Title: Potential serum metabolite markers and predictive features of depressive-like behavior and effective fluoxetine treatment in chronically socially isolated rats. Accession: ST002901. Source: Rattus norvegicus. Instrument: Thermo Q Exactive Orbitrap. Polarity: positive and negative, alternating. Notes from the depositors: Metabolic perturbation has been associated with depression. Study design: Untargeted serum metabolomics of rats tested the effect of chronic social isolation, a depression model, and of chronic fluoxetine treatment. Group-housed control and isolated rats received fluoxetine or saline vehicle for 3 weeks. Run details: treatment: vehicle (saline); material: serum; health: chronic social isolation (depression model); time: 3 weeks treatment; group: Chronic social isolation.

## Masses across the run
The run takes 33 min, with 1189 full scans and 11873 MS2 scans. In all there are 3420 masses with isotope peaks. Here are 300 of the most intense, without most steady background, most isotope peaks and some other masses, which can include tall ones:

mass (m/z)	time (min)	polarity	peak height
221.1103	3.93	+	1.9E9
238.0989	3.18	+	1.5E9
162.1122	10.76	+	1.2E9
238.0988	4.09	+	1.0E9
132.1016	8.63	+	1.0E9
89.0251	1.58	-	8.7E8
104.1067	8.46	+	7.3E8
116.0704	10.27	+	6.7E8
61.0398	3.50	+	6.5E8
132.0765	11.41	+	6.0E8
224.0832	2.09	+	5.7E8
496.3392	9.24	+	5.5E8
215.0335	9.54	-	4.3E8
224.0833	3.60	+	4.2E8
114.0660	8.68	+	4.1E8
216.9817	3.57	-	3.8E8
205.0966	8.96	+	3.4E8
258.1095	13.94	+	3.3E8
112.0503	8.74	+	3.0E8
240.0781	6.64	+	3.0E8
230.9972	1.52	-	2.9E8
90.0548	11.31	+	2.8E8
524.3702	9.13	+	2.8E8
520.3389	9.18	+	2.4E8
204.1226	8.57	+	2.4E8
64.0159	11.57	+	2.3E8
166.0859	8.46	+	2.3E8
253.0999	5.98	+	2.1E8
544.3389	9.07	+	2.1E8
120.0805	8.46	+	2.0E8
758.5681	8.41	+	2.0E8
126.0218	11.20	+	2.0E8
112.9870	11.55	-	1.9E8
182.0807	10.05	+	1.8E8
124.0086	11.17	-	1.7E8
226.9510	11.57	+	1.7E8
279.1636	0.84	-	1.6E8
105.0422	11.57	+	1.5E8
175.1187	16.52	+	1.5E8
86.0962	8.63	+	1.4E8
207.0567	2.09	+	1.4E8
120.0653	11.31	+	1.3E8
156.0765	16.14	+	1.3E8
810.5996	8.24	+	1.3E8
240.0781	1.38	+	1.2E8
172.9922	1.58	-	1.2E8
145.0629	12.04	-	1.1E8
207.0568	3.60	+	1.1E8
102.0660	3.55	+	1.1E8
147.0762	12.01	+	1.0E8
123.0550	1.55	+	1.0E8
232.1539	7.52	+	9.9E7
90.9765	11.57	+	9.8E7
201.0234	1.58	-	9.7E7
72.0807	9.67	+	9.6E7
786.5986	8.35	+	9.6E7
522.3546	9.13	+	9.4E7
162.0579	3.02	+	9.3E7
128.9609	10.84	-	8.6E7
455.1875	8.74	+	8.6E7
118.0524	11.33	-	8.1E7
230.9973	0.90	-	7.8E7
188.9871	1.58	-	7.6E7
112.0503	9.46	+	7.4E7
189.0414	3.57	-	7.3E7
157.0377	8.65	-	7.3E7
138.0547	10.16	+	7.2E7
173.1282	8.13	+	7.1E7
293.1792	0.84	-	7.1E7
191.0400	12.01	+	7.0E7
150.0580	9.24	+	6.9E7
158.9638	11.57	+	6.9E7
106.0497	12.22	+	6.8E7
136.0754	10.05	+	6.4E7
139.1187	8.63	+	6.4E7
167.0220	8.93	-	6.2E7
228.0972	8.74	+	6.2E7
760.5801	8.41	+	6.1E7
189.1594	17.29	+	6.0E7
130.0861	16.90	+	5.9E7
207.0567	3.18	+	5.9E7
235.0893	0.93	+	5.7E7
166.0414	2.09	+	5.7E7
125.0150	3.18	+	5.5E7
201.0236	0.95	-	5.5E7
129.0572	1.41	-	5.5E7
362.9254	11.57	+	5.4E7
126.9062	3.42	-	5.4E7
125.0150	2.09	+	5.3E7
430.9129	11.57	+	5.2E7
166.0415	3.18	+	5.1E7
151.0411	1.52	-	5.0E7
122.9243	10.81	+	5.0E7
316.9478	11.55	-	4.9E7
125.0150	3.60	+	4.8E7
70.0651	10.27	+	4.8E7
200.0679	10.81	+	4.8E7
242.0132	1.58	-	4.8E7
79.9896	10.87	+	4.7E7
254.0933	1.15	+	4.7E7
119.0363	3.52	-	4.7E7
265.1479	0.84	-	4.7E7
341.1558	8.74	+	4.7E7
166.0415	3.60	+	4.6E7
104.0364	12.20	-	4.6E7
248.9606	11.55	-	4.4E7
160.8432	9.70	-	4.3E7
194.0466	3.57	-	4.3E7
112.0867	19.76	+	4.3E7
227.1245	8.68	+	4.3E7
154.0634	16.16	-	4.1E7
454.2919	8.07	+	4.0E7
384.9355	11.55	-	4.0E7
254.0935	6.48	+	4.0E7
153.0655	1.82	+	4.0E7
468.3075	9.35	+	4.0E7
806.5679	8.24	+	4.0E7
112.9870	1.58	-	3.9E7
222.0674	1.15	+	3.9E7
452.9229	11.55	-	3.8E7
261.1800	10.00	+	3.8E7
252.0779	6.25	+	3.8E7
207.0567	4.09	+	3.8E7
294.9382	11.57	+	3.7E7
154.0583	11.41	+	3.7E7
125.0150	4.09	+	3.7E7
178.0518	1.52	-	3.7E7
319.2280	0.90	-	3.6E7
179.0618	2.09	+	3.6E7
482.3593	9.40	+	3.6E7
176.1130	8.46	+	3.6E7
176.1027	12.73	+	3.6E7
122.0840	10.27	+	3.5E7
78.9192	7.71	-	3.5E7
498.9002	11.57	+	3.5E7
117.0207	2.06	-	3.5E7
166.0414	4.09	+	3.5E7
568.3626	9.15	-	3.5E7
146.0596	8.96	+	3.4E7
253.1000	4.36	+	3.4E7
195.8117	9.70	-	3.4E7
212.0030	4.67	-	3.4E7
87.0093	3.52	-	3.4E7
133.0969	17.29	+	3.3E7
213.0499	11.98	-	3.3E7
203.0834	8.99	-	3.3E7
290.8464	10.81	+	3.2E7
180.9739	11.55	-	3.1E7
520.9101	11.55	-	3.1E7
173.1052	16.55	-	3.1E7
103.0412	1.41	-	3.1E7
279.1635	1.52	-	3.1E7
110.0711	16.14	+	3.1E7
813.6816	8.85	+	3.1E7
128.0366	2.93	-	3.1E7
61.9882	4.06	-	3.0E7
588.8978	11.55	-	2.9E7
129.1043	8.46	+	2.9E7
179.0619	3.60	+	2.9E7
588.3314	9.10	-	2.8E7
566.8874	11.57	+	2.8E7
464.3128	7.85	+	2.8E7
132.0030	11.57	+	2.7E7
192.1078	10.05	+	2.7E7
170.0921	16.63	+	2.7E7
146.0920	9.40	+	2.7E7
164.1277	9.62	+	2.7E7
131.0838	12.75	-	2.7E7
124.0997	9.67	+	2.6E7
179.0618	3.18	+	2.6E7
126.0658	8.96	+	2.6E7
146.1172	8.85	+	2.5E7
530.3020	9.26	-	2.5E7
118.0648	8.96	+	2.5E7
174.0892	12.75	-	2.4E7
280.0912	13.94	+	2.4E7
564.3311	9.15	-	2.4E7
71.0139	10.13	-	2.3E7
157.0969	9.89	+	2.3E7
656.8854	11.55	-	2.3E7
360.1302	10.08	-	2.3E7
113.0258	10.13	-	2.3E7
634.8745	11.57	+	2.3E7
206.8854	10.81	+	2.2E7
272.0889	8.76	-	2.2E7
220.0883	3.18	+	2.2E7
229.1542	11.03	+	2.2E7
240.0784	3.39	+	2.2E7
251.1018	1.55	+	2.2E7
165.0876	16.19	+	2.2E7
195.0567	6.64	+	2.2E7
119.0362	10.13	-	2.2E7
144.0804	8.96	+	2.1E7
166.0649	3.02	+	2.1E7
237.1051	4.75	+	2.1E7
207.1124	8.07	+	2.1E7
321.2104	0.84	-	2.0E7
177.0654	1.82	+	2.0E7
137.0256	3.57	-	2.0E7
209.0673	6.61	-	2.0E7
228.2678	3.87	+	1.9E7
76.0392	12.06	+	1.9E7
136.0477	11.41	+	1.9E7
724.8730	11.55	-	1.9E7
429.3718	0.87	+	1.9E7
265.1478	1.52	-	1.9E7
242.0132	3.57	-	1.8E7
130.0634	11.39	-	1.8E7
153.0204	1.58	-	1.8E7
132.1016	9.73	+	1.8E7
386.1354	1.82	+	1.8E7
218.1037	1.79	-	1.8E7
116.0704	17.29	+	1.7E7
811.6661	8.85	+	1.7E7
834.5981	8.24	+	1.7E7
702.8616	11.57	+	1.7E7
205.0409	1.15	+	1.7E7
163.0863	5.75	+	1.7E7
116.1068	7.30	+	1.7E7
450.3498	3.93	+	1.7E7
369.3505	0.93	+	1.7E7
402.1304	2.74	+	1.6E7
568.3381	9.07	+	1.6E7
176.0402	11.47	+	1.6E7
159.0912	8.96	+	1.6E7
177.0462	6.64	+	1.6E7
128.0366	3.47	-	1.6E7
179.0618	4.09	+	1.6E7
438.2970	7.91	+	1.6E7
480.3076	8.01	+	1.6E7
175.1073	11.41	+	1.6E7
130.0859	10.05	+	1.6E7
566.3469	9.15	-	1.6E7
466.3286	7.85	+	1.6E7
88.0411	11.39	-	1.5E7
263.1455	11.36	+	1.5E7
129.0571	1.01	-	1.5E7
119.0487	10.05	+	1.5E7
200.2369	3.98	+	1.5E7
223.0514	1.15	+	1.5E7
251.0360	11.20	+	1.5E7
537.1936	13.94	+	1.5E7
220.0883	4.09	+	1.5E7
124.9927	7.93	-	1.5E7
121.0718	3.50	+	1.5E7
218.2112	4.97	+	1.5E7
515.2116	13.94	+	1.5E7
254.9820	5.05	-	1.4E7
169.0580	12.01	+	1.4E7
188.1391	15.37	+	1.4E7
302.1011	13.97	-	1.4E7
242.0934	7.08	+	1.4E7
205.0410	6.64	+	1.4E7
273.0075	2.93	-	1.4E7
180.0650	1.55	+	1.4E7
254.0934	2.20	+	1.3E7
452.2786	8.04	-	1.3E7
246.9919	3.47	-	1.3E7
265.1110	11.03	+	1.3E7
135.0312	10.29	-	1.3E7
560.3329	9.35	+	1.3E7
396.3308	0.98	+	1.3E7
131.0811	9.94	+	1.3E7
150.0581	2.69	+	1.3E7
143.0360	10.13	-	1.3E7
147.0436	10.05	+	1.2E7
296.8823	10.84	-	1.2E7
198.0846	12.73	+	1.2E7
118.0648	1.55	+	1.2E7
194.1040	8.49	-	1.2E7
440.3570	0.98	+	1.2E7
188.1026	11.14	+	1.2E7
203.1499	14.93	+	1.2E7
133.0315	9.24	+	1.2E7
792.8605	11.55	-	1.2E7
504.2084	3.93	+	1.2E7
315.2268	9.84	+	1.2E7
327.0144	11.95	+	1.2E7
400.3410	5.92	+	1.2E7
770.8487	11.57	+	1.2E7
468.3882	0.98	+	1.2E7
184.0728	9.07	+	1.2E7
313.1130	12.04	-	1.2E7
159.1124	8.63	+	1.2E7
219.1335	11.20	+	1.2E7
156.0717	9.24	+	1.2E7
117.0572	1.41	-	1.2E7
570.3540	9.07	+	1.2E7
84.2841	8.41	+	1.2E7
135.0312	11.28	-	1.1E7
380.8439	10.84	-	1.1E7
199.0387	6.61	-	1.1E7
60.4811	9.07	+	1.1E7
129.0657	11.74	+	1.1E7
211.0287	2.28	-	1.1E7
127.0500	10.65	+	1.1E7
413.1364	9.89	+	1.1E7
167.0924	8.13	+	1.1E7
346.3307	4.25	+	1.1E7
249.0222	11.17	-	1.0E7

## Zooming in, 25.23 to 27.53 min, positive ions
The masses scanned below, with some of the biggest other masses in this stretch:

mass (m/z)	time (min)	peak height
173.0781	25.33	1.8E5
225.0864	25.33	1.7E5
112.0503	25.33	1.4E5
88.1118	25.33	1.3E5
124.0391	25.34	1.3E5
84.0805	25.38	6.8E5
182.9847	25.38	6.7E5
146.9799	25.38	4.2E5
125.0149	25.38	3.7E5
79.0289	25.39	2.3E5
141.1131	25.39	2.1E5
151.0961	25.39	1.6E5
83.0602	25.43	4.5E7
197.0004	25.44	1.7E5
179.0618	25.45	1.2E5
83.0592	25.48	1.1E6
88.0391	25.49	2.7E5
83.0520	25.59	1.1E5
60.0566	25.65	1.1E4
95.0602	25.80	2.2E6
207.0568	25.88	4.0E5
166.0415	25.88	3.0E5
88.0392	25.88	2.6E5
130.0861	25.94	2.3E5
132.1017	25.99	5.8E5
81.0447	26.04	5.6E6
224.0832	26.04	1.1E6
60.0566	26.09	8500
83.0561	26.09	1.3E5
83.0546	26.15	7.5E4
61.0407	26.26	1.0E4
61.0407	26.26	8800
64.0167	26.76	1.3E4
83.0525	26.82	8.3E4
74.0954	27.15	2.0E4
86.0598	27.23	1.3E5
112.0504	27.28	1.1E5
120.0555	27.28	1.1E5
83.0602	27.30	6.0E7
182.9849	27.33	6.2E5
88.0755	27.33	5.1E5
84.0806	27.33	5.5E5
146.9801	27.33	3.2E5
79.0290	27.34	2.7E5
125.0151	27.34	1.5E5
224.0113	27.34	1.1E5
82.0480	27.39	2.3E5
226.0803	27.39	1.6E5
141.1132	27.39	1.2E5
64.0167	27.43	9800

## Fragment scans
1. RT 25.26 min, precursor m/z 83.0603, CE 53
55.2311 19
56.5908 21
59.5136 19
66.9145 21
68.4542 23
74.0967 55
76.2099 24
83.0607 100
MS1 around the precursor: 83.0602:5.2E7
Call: Composition C4H7N2+; not identified further. This scan alone may not settle the call. Much of the strong signal is not assigned to this ion.

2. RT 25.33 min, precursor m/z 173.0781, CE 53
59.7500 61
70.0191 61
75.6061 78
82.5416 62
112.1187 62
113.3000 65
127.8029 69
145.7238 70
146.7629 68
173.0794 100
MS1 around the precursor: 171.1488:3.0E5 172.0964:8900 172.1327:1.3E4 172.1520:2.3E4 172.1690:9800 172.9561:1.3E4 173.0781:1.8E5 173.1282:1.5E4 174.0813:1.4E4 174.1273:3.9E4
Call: Best ion formula, uncertain: C6H14NaO4+. This ion alone may not settle the call. Much of the strong signal is not assigned to this ion.

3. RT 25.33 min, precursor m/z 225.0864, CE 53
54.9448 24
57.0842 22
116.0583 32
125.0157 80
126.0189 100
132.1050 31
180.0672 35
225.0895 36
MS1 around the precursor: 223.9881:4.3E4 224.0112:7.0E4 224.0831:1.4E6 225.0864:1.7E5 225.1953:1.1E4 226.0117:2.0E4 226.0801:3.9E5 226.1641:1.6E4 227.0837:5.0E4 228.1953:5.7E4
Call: Composition C12H15ClNO+; not identified further. What was isolated is the M+1 isotope of that ion.

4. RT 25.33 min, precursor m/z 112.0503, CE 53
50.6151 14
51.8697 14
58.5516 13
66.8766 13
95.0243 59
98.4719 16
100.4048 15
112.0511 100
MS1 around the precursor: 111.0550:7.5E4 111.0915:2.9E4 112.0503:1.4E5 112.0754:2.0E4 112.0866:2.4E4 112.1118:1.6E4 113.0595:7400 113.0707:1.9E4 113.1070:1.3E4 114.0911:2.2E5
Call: Composition C4H6N3O+; not identified further. This scan alone may not settle the call.

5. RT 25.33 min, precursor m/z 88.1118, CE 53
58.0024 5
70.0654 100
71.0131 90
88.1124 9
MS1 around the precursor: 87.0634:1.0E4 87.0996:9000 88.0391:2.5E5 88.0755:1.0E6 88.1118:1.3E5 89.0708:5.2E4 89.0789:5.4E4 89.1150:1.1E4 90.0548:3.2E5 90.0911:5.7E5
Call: Composition C5H14N+; not identified further. The spectrum may be mixed.

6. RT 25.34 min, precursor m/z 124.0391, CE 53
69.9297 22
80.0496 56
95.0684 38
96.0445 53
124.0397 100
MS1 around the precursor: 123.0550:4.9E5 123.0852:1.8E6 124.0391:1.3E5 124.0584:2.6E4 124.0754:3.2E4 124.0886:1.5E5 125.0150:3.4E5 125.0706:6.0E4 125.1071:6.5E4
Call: [M+H]+ of C6H5NO2; a weak lead is nicotinic acid, O=C(O)c1cccnc1 or something close to it. Likely class: Pyridines and derivatives. The spectrum may be mixed.
Annotated peaks: 80.0496 C5H6N+ | 96.0445 C5H6NO+ | 124.0397 precursor
Ranked candidates for C6H5NO2 [M+H]+: nicotinic acid, O=C(O)c1cccnc1: 48% | Isonicotinic acid, O=C(O)c1ccncc1: 21% | not listed: 31%

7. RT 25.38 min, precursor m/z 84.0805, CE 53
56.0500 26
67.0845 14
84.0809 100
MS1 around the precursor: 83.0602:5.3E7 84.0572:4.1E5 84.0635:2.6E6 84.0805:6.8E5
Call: Composition C5H10N+; not identified further. This scan alone may not settle the call. The spectrum may be mixed.
Annotated peaks: 56.0500 C3H6N+ | 84.0809 precursor
Ranked candidates for C5H11NO [M+H-H2O]+: Prolinol, OCC1CCCN1: 22% | not listed: 78%

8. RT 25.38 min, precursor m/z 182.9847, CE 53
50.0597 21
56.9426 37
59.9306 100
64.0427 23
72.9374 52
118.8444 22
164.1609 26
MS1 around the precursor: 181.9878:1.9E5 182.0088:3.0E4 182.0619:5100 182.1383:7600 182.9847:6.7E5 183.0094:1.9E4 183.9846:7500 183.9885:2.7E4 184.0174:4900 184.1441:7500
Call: Reads as inorganic or metal-containing ion. This scan alone may not settle the call.

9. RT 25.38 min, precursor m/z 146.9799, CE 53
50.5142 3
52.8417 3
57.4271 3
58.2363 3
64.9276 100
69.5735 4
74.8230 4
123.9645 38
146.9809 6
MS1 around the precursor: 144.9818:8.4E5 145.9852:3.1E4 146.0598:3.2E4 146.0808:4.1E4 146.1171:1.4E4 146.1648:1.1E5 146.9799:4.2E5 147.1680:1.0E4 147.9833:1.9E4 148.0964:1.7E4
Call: Reads as inorganic or metal-containing ion.

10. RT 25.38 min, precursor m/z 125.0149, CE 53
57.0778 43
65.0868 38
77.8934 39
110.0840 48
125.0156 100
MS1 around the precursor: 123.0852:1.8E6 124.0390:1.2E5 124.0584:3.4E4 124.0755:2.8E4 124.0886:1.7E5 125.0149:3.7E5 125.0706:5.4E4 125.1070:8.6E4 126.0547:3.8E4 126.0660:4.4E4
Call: Best ion formula, uncertain: C7H6Cl+. This scan alone may not settle the call.

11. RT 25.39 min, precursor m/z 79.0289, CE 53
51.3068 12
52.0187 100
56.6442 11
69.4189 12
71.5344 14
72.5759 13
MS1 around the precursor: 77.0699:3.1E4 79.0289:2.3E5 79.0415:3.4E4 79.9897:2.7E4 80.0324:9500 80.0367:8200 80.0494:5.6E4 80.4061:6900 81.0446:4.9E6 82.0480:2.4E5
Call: Likely formula C4H2N2 ([M+H]+, ion C4H3N2+). This scan alone may not settle the call.
Annotated peaks: 52.0187 C3H2N+

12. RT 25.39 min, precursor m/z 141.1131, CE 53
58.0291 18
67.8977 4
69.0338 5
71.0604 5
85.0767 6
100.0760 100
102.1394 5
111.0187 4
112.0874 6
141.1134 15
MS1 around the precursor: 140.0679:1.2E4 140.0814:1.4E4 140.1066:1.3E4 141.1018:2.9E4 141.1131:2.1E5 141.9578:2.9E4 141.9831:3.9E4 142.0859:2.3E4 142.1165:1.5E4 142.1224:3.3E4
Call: Composition C6H13N4+; not identified further. Much of the strong signal is not assigned to this ion.

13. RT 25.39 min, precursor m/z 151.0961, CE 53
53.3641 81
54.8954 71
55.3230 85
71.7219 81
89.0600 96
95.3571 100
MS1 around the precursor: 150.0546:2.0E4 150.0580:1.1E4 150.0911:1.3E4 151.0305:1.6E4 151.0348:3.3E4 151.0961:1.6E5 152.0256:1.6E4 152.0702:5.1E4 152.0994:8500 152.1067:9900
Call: Composition C6H15O4+; not identified further. This scan alone may not settle the call. Much of the strong signal is not assigned to this ion.

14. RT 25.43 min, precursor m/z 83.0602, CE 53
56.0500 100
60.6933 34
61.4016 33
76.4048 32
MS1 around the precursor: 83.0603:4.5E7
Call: Likely formula C4H6N2 ([M+H]+, ion C4H7N2+). This scan alone may not settle the call.
Annotated peaks: 56.0500 C3H6N+
Ranked candidates for C4H6N2 [M+H]+: Fomepizole, Cc1cn[nH]c1: 37% | 1-Methylimidazole, Cn1ccnc1: 11% | 4-methylimidazole, Cc1cnc[nH]1: 5% | not listed: 47%

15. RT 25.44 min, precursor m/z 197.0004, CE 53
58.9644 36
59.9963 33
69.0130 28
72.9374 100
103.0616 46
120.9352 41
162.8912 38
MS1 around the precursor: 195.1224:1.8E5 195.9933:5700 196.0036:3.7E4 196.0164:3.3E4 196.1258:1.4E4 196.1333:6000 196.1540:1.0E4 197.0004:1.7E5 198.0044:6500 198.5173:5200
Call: Reads as inorganic or metal-containing ion.

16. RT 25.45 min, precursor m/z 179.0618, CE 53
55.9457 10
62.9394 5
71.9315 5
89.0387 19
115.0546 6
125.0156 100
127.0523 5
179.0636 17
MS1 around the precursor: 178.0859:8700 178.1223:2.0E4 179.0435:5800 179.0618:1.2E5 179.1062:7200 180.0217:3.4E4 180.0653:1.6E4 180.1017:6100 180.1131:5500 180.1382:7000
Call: Composition C11H12Cl+; not identified further. Likely class: Benzene and substituted derivatives. This scan alone may not settle the call.
Annotated peaks: 89.0387 C7H5+ | 115.0546 C9H7+ | 125.0156 C7H6Cl+ | 179.0636 precursor

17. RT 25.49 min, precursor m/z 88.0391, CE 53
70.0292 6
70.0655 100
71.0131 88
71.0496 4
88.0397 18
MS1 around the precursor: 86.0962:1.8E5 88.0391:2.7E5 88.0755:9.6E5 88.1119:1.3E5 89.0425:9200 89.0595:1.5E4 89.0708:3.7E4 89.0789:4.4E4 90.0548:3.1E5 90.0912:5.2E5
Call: Composition C3H6NO2+; not identified further. This scan alone may not settle the call. The spectrum may be mixed.

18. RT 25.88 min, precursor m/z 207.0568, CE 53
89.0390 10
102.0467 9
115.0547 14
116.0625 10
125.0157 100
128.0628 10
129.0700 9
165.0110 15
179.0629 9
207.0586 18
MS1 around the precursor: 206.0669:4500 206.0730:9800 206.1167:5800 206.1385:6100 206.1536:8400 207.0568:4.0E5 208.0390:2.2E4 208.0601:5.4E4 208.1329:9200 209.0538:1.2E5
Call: Composition C12H12ClO+; not identified further.
Annotated peaks: 89.0390 C7H5+ | 115.0547 C9H7+ | 125.0157 C7H6Cl+ | 128.0628 C10H8+• | 129.0700 C10H9+ | 165.0110 C9H6ClO+ | 179.0629 C11H12Cl+ | 207.0586 precursor

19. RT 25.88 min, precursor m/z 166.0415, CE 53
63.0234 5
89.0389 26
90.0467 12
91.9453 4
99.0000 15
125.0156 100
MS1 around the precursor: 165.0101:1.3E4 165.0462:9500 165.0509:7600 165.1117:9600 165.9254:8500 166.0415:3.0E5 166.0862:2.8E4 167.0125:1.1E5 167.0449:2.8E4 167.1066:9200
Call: Composition C9H9ClN+; not identified further. Likely class: Benzene and substituted derivatives.
Annotated peaks: 63.0234 C5H3+ | 89.0389 C7H5+ | 90.0467 C7H6+• | 99.0000 C5H4Cl+ | 125.0156 C7H6Cl+

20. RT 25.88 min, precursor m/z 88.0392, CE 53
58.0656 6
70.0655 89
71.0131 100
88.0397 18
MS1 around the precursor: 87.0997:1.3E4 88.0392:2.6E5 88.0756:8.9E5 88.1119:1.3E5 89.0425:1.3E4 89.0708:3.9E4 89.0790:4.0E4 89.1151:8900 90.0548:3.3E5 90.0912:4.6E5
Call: Composition C3H6NO2+; not identified further.
Annotated peaks: 71.0131 C3H3O2+ | 88.0397 precursor

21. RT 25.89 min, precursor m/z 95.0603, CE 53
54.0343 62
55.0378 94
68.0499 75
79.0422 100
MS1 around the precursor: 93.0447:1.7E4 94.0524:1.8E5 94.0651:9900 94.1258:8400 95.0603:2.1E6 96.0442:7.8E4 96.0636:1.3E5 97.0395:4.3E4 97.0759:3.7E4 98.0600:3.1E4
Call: Composition C5H7N2+; not identified further.
Annotated peaks: 54.0343 C3H4N+ | 68.0499 C4H6N+ | 79.0422 C5H5N+•

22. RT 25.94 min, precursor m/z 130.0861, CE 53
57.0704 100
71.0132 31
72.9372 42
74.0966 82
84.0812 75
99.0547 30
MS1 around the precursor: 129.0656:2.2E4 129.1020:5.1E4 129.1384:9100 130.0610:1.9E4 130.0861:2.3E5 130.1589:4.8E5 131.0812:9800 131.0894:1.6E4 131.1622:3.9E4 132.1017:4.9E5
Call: Likely formula C6H11NO2 ([M+H]+, ion C6H12NO2+).
Annotated peaks: 57.0704 C4H9+ | 71.0132 C3H3O2+ | 74.0966 C4H12N+ | 84.0812 C5H10N+
Ranked candidates for C6H11NO2 [M+H]+: Pipecolic acid, O=C(O)C1CCCCN1: 21% | 2-imino-4-methylpentanoic acid, CC(C)CC(=N)C(=O)O: 3% | not listed: 76%

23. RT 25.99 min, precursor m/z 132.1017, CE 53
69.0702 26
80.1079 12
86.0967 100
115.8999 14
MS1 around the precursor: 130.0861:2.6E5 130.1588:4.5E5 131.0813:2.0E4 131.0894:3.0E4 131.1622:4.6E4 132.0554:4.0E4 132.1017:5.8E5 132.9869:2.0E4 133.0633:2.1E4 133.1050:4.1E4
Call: Likely formula C6H13NO2 ([M+H]+, ion C6H14NO2+). Likely class: Carboxylic acids and derivatives.
Annotated peaks: 69.0702 C5H9+ | 86.0967 C5H12N+
Ranked candidates for C6H13NO2 [M+H]+: Leucine, CC(C)CC(N)C(=O)O: 34% | Isoleucine, CCC(C)C(N)C(=O)O: 8% | Norleucine, CCCCC(N)C(=O)O: 8% | not listed: 50%

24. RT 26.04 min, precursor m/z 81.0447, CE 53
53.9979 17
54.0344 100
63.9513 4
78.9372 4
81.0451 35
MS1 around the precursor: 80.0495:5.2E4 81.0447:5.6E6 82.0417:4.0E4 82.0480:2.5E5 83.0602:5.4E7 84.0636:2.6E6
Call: Composition C4H5N2+; not identified further.
Annotated peaks: 54.0344 C3H4N+ | 81.0451 precursor
Ranked candidates for C4H4N2 [M+H]+: Pyrimidine, c1cncnc1: 16% | Pyrazine, c1cnccn1: 8% | not listed: 76%

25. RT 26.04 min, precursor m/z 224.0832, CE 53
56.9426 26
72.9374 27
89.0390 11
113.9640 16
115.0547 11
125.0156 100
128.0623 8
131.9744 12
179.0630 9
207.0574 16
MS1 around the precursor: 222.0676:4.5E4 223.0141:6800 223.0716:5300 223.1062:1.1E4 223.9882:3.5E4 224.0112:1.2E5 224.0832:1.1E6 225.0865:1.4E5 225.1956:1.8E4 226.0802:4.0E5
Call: Composition C12H15ClNO+; not identified further. Likely class: Benzene and substituted derivatives.
Annotated peaks: 89.0390 C7H5+ | 115.0547 C9H7+ | 125.0156 C7H6Cl+ | 179.0630 C11H12Cl+ | 207.0574 C12H12ClO+

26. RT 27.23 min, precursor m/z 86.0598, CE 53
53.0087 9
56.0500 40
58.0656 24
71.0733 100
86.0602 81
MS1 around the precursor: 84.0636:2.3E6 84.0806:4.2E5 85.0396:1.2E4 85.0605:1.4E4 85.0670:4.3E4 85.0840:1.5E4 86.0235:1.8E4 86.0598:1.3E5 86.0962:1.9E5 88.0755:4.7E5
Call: Likely formula C4H7NO ([M+H]+, ion C4H8NO+). The spectrum may be mixed.

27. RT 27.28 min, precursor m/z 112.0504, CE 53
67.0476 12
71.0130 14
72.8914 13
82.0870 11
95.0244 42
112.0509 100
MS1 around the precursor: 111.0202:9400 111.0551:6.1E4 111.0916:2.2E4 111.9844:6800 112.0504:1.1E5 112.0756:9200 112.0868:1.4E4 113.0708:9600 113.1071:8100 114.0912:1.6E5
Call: Likely formula C4H5N3O ([M+H]+, ion C4H6N3O+).

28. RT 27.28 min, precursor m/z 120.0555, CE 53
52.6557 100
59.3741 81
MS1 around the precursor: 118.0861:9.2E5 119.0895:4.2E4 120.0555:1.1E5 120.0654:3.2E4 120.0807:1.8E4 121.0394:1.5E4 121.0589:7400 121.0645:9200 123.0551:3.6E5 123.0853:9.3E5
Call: Best ion formula, uncertain: C6H6N3+. This scan alone may not settle the call. Much of the strong signal is not assigned to this ion.

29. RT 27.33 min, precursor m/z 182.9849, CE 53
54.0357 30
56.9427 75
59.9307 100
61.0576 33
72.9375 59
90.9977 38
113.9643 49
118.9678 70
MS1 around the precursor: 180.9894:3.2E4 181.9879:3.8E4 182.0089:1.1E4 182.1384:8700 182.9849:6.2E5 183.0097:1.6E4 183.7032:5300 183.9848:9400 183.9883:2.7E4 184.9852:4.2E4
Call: Reads as inorganic or metal-containing ion.

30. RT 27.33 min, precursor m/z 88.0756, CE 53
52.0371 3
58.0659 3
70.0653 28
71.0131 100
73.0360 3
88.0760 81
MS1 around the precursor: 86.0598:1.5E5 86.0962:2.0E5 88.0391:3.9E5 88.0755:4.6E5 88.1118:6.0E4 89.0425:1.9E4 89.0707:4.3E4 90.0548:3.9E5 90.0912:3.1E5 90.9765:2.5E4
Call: Likely formula C4H9NO ([M+H]+, ion C4H10NO+). The spectrum may be mixed.

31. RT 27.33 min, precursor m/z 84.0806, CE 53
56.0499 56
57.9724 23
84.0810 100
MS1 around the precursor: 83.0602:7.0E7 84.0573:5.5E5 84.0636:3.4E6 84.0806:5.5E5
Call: Composition C5H10N+; not identified further. This scan alone may not settle the call. The spectrum may be mixed.
Annotated peaks: 56.0499 C3H6N+ | 84.0810 precursor
Ranked candidates for C5H9N [M+H]+: Pentanenitrile, CCCCC#N: 9% | 2-Methylbutyronitrile, CCC(C)C#N: 4% | not listed: 87%

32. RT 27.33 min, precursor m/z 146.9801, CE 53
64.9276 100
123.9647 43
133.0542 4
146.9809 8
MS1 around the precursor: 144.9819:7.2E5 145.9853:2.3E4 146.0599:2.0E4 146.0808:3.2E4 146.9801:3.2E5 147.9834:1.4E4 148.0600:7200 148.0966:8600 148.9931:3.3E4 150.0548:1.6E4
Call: Reads as inorganic or metal-containing ion. This scan alone may not settle the call.

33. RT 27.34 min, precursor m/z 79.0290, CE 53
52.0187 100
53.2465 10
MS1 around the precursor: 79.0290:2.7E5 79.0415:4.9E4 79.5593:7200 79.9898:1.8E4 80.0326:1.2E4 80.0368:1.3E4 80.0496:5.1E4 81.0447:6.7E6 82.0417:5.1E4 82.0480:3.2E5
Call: Composition C4H3N2+; not identified further. This scan alone may not settle the call.
Annotated peaks: 52.0187 C3H2N+
Ranked candidates for C4H2N2 [M+H]+: fumaronitrile, N#CC=CC#N: 19% | 2,6-diazabicyclo[2.2.0]hexa-1(6),2,4-triene, c1nc2ncc1-2: 3% | not listed: 78%

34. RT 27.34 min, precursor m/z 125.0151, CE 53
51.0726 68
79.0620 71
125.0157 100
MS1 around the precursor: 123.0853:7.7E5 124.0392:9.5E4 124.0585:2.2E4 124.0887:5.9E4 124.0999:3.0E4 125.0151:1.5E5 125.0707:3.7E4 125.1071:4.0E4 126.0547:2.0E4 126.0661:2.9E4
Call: Best ion formula, uncertain: C7H6Cl+. Possibly formed in the source.

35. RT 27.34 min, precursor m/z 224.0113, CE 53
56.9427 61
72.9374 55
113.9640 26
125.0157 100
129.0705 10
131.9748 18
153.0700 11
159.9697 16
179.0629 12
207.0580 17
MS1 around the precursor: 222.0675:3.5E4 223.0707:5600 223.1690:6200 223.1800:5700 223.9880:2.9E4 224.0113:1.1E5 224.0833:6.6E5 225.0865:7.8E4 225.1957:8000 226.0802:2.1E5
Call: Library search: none. Formula: undetermined. The spectrum may be mixed.

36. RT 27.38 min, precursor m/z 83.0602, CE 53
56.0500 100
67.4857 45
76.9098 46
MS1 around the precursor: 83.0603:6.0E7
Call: Composition C4H7N2+; not identified further.
Annotated peaks: 56.0500 C3H6N+

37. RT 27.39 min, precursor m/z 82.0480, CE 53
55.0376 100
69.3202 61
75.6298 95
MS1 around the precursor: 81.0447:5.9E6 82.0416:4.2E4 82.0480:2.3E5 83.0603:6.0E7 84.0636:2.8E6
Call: Composition C4H5N2+; not identified further. What was isolated is the M+1 isotope of that ion.

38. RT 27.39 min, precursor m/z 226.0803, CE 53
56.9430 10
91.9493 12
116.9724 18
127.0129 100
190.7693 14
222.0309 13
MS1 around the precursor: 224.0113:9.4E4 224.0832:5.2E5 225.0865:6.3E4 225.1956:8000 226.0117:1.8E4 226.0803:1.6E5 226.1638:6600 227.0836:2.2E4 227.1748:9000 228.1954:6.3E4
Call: Best ion formula, uncertain: C12H15ClNO+. What was isolated is the M+2 isotope of that ion.

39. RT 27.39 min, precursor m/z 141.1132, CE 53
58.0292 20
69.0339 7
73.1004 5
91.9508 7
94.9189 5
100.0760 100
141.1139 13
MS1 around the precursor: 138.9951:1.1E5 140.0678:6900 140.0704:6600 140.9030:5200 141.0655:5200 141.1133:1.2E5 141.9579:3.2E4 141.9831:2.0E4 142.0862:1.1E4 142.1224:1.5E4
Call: Best ion formula, uncertain: C6H13N4+. Much of the strong signal is not assigned to this ion.

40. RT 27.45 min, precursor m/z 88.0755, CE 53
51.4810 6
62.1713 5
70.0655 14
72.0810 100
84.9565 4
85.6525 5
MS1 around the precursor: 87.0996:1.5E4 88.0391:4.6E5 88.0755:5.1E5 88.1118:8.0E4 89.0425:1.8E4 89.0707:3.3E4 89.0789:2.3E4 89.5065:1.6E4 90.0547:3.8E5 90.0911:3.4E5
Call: Composition C4H10NO+; not identified further. The spectrum may be mixed.

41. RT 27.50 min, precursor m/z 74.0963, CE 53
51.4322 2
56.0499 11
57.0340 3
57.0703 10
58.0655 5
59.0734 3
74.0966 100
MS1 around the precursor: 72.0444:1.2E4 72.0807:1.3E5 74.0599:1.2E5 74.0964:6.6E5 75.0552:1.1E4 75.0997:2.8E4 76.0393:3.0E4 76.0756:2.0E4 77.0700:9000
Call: Composition C4H12N+; not identified further.

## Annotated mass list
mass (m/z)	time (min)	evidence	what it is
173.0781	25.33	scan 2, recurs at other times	tentatively C6H14NaO4+ (the spectrum may be mixed) (perhaps background, or a peak's tail)
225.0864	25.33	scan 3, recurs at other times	perhaps an isotope peak of C12H15ClNO+ (perhaps background, or a peak's tail)
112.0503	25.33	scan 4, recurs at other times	probably C4H6N3O+ (perhaps background, or a peak's tail)
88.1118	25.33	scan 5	probably C5H14N+ (the spectrum may be mixed)
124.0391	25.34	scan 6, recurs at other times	tentatively nicotinic acid or an isomer, C6H5NO2 [M+H]+ (the spectrum may be mixed) (perhaps background, or a peak's tail)
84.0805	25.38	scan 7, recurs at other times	probably C5H10N+ (the spectrum may be mixed) (perhaps background, or a peak's tail)
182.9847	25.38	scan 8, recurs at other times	probably an inorganic or metal-containing ion (perhaps background, or a peak's tail)
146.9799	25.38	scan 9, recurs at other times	probably an inorganic or metal-containing ion (perhaps background, or a peak's tail)
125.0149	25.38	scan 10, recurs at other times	tentatively C7H6Cl+ (perhaps background, or a peak's tail)
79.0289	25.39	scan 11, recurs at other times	probably C4H2N2 [M+H]+ (perhaps background, or a peak's tail)
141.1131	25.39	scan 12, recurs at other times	probably C6H13N4+ (the spectrum may be mixed) (perhaps background, or a peak's tail)
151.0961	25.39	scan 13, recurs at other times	probably C6H15O4+ (the spectrum may be mixed) (perhaps background, or a peak's tail)
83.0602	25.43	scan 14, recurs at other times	probably C4H6N2 [M+H]+ (perhaps background, or a peak's tail)
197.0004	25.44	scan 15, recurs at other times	probably an inorganic or metal-containing ion (perhaps background, or a peak's tail)
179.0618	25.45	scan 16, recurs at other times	probably C11H12Cl+ (perhaps background, or a peak's tail)
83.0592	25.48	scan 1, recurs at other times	probably C4H7N2+ (the spectrum may be mixed) (perhaps background, or a peak's tail)
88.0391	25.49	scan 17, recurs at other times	probably C3H6NO2+ (the spectrum may be mixed) (perhaps background, or a peak's tail)
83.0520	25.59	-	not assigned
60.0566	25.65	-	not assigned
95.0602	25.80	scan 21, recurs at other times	C5H7N2+ (perhaps background, or a peak's tail)
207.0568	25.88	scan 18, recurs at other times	C12H12ClO+ (perhaps background, or a peak's tail)
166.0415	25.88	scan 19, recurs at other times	C9H9ClN+ (perhaps background, or a peak's tail)
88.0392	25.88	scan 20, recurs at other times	C3H6NO2+ (perhaps background, or a peak's tail)
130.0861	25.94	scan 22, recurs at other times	probably C6H11NO2 [M+H]+ (perhaps background, or a peak's tail)
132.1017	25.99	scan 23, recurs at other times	probably C6H13NO2 [M+H]+ (perhaps background, or a peak's tail)
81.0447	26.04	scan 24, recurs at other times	C4H5N2+ (perhaps background, or a peak's tail)
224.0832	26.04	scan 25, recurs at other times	C12H15ClNO+ (perhaps background, or a peak's tail)
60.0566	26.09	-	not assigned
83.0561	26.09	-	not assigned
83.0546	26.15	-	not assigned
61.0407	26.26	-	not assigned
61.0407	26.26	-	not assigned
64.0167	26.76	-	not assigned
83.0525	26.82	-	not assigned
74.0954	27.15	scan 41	probably C4H12N+
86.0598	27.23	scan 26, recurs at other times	probably C4H7NO [M+H]+ (the spectrum may be mixed) (perhaps background, or a peak's tail)
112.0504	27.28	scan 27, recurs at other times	probably C4H5N3O [M+H]+ (perhaps background, or a peak's tail)
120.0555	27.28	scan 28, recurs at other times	tentatively C6H6N3+ (the spectrum may be mixed) (perhaps background, or a peak's tail)
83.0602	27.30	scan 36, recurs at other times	C4H7N2+ (perhaps background, or a peak's tail)
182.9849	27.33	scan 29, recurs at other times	probably an inorganic or metal-containing ion (perhaps background, or a peak's tail)
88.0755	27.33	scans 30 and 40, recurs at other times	probably C4H9NO [M+H]+ (the spectrum may be mixed) (perhaps background, or a peak's tail)
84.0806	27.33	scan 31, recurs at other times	probably C5H10N+ (the spectrum may be mixed) (perhaps background, or a peak's tail)
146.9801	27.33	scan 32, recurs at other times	probably an inorganic or metal-containing ion (perhaps background, or a peak's tail)
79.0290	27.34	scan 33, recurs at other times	probably C4H3N2+ (perhaps background, or a peak's tail)
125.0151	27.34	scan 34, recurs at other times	tentatively C7H6Cl+ (perhaps background, or a peak's tail)
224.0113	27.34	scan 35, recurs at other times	not assigned (perhaps background, or a peak's tail)
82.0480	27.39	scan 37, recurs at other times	perhaps an isotope peak of C4H5N2+ (perhaps background, or a peak's tail)
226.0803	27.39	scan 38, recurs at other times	perhaps an isotope peak of C12H15ClNO+ (perhaps background, or a peak's tail)
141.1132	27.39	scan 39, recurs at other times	tentatively C6H13N4+ (the spectrum may be mixed) (perhaps background, or a peak's tail)
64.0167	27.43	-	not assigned